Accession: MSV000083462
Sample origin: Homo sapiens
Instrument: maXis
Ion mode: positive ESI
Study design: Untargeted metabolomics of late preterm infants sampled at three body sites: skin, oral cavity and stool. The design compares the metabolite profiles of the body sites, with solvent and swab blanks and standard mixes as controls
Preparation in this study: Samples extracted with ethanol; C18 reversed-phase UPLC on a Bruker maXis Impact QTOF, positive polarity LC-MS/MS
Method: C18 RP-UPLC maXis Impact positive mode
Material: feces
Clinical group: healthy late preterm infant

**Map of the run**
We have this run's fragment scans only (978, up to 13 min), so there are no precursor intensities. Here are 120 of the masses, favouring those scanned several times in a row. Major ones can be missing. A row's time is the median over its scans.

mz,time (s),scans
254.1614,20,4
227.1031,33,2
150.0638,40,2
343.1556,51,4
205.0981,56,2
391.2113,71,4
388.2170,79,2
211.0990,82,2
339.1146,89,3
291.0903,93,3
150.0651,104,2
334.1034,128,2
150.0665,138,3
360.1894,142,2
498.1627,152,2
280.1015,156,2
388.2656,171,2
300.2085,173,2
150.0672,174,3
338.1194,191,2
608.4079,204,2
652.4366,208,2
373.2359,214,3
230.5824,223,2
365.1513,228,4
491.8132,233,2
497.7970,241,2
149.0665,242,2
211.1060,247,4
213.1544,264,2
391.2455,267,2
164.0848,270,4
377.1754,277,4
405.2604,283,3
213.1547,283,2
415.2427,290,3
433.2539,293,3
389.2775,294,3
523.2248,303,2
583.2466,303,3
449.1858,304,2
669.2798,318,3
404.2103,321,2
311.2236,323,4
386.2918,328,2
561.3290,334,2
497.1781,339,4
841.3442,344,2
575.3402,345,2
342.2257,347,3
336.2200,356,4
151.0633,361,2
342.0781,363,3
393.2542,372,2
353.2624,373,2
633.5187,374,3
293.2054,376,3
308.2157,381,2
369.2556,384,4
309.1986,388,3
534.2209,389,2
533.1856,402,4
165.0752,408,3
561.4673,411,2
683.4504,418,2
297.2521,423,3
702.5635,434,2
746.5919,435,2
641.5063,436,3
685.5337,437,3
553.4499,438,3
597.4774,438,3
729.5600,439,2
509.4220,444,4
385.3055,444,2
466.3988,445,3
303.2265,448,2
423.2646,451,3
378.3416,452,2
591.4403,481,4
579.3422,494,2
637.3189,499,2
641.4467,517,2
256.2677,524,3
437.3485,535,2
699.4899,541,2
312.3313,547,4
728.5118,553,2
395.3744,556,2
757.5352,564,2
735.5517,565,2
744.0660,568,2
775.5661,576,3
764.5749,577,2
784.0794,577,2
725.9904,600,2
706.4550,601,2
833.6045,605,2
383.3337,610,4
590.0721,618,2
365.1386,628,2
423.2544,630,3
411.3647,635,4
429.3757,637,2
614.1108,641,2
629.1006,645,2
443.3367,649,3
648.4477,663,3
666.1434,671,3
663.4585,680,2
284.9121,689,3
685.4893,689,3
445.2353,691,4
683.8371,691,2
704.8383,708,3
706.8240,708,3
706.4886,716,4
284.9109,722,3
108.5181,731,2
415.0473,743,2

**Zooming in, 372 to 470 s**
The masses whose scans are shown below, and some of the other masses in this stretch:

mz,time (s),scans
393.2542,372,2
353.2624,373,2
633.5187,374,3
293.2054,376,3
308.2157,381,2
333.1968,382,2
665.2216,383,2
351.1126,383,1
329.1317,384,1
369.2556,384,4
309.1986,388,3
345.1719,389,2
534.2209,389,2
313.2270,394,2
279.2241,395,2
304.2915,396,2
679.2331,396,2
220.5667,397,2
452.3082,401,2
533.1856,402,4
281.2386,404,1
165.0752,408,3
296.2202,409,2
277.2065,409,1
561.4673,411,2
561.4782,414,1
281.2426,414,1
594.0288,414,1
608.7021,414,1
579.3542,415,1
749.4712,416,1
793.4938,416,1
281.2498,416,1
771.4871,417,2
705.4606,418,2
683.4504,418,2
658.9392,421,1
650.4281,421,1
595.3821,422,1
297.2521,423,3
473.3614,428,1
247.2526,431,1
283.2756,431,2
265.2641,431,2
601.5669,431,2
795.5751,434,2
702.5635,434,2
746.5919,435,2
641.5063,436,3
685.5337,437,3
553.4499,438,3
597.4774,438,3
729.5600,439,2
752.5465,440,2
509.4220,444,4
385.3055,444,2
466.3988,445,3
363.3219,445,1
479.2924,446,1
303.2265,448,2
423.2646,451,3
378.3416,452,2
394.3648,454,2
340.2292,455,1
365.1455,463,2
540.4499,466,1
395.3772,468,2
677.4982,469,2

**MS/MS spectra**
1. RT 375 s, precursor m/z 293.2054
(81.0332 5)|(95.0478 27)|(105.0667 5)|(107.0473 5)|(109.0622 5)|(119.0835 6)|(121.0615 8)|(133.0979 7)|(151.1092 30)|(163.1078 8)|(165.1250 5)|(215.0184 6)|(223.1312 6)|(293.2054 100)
Unknown.

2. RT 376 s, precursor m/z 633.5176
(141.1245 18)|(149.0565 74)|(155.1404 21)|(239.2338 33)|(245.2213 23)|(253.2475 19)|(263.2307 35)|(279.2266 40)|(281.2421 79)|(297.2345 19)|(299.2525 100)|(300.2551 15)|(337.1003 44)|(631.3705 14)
Unknown.

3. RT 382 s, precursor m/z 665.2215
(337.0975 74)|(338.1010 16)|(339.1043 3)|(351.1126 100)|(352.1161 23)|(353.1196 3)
Ranked ion formulas (unconfirmed): C35H37O13+, score 0.14; C42H33O8+, score 0.10.

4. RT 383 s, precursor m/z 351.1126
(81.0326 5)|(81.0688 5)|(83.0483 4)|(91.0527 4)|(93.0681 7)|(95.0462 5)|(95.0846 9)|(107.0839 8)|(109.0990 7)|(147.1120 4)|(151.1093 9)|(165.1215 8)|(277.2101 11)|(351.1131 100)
By mass alone: 147.1120 C6H15N2O2+.

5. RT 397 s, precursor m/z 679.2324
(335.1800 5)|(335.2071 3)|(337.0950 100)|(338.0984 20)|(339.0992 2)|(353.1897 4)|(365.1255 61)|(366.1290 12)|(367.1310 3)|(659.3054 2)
Ranked ion formulas (unconfirmed): C43H35O8+, score 0.16.

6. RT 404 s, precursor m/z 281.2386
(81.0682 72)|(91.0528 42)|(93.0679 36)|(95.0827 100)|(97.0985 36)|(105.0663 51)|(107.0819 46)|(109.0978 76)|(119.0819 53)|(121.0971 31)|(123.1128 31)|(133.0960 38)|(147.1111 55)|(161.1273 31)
No confident match or formula.

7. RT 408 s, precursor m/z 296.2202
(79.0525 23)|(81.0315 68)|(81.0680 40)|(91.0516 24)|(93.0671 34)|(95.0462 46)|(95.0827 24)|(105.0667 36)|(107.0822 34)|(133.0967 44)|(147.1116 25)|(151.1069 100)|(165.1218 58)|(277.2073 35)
By mass alone: 151.1069 C5H15N2O3+.

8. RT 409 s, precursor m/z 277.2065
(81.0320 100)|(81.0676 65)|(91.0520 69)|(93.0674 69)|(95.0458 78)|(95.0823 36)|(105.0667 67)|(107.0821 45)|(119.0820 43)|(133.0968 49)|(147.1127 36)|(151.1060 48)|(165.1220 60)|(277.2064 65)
No confident match or formula.

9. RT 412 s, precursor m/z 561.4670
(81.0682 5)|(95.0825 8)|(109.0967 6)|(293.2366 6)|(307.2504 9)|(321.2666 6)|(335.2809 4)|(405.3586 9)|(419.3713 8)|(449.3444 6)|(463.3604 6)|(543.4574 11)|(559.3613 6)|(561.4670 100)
Losses from the precursor: H2O to 543.4574.

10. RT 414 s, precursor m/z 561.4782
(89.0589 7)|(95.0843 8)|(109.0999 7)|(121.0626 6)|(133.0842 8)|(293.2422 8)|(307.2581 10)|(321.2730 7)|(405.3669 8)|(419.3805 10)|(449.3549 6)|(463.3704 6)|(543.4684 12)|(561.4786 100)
Losses from the precursor: H2O to 543.4684. By mass alone: 89.0589 C4H9O2+. Possible markers: 89.0589 (polyethylene glycol unit).

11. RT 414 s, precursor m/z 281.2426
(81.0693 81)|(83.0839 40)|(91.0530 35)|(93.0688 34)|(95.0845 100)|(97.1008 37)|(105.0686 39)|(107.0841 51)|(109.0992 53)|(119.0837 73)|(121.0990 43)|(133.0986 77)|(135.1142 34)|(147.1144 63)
No annotation.

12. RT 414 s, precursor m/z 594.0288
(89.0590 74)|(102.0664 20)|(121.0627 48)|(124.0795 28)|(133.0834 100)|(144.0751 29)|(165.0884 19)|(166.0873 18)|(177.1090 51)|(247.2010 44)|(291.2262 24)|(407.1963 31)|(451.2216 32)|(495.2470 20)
By mass alone: 89.0590 C4H9O2+. Possible markers: 89.0590 (polyethylene glycol unit).

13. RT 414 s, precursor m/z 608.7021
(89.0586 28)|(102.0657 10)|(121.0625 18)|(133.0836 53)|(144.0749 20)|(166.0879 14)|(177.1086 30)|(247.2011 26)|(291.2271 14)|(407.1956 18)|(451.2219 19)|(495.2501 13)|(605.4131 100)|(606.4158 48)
By mass alone: 89.0586 C4H9O2+. Possible markers: 89.0586 (polyethylene glycol unit).

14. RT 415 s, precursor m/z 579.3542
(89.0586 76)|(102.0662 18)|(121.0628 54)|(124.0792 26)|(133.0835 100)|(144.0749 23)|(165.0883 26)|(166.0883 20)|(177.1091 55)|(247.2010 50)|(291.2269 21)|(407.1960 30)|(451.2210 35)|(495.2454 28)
By mass alone: 89.0586 C4H9O2+. Possible markers: 89.0586 (polyethylene glycol unit).

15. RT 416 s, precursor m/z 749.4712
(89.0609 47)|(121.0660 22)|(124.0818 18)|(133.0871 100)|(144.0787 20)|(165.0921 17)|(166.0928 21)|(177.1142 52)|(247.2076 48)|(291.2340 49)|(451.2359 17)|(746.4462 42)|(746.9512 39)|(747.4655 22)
By mass alone: 89.0609 C4H9O2+. Possible markers: 89.0609 (polyethylene glycol unit).

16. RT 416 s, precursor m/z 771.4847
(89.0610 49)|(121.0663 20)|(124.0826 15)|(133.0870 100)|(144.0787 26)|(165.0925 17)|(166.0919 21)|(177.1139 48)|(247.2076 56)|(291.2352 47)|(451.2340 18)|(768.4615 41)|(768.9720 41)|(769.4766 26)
By mass alone: 89.0610 C4H9O2+. Possible markers: 89.0610 (polyethylene glycol unit).

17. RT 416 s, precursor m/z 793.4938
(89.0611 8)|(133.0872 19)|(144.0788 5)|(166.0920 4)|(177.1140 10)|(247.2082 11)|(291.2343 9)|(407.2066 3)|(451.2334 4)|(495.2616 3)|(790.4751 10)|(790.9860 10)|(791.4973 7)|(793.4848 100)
By mass alone: 89.0611 C4H9O2+. Possible markers: 89.0611 (polyethylene glycol unit).

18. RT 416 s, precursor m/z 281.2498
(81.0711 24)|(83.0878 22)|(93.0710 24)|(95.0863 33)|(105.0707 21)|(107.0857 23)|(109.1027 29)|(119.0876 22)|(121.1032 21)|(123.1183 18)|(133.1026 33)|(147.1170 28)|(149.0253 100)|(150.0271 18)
The ion is C18H33O2+.
Peaks: 81.0711 C6H9+; 83.0878 C6H11+ (C12H22O2 lost); 93.0710 C7H9+ (C11H24O2 lost); 95.0863 C7H11+ (C11H22O2 lost); 105.0707 C8H9+; 107.0857 C8H11+ (C10H22O2 lost); 109.1027 C8H13+ (C10H20O2 lost); 119.0876 C9H11+; 121.1032 C9H13+ (C9H20O2 lost); 123.1183 C9H15+ (C9H18O2 lost); 133.1026 C10H13+; 147.1170 C11H15+

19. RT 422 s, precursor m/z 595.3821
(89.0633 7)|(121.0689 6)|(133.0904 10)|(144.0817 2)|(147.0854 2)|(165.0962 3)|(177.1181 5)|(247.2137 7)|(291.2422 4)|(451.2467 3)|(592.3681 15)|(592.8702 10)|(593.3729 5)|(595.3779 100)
Best ion formula, uncertain: C31H56NaO9+. This scan alone may not settle the call.

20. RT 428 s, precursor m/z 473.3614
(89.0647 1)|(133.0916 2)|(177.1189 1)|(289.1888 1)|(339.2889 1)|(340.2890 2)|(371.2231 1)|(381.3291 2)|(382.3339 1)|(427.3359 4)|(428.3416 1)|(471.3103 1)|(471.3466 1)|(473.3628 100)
Best ion formula, uncertain: C30H49O4+. This scan alone may not settle the call.

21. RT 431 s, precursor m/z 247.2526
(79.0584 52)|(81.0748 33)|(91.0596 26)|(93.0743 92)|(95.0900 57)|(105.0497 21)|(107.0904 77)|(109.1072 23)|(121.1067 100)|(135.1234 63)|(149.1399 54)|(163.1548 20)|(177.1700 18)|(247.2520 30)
Unknown.

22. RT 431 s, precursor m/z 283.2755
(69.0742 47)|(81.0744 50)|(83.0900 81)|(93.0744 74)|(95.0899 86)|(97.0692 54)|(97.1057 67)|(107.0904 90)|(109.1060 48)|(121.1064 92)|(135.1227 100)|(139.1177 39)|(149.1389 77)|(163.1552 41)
No confident match or formula.

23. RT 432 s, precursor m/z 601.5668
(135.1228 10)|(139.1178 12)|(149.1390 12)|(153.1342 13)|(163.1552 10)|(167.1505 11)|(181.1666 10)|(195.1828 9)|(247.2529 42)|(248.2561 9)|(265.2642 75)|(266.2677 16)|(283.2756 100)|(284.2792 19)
By mass alone: 163.1552 C6H19N4O+, 149.1390 C5H17N4O+.

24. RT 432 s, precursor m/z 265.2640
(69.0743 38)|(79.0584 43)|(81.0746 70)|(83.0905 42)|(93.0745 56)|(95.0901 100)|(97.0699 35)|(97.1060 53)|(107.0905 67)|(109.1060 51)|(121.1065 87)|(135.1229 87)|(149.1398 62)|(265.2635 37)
Best ion formula, uncertain: C17H33N2+. Much of the strong signal is not assigned to this ion.

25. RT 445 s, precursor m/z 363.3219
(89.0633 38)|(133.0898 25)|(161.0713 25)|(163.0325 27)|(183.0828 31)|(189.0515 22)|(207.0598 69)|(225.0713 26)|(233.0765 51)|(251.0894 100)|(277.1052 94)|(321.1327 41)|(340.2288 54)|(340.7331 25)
Best ion formula, uncertain: C22H44NaO2+. This ion alone may not settle the call.

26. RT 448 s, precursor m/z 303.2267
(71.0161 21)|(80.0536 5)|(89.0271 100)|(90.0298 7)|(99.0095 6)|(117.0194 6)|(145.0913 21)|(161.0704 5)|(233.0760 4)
By mass alone: 99.0095 C4H3O3+. Ranked ion formulas (unconfirmed): C15H31N2O4+, score 0.12.

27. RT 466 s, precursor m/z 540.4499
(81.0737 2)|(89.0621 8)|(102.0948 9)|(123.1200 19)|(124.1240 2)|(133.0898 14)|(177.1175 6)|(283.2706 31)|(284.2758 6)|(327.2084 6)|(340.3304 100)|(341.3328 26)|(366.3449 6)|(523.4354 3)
Best ion formula, uncertain: C28H62NO8+. This scan alone may not settle the call. Much of the strong signal is not assigned to this ion.

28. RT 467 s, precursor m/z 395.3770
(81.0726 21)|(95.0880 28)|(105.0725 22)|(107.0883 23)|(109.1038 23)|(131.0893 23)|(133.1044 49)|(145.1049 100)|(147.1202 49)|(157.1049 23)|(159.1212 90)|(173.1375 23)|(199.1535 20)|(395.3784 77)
By mass alone: 95.0880 C7H11+.

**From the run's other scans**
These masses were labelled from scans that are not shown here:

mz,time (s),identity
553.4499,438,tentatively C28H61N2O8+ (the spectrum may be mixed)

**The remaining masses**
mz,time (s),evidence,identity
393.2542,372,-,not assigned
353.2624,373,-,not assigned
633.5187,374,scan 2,not assigned
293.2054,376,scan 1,not assigned
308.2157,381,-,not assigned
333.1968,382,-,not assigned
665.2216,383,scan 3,not assigned
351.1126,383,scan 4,not assigned
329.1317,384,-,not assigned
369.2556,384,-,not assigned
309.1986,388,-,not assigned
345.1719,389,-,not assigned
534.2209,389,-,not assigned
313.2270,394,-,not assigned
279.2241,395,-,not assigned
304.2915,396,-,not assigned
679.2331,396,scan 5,not assigned
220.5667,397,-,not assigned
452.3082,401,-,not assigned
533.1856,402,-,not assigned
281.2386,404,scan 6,not assigned
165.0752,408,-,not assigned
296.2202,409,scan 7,not assigned
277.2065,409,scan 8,not assigned
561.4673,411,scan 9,not assigned
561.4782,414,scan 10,not assigned
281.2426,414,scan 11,not assigned
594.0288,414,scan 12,not assigned
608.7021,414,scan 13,not assigned
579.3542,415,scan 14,not assigned
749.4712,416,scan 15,not assigned
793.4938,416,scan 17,not assigned
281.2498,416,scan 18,C18H33O2+
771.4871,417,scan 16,not assigned
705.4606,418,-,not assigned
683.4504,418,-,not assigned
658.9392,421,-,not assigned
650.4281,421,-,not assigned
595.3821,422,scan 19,tentatively C31H56NaO9+
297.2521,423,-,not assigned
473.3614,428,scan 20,tentatively C30H49O4+
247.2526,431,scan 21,not assigned
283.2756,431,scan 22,not assigned
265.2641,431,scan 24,tentatively C17H33N2+ (the spectrum may be mixed)
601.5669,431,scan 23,not assigned
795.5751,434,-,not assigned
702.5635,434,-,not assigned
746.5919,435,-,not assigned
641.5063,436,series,"probably an ethoxylated polymer, in a series with steps of C2H4O"
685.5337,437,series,"probably an ethoxylated polymer, in a series with steps of C2H4O"
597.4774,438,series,"probably an ethoxylated polymer, in a series with steps of C2H4O"
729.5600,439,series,"probably an ethoxylated polymer, in a series with steps of C2H4O"
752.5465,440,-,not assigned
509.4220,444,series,"probably an ethoxylated polymer, in a series with steps of C2H4O"
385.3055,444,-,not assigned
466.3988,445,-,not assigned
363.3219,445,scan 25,tentatively C22H44NaO2+
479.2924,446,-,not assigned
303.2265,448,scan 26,not assigned
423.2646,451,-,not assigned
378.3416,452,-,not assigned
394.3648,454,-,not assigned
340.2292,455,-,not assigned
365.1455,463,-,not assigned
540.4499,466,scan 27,tentatively C28H62NO8+ (the spectrum may be mixed)
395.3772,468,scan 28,not assigned
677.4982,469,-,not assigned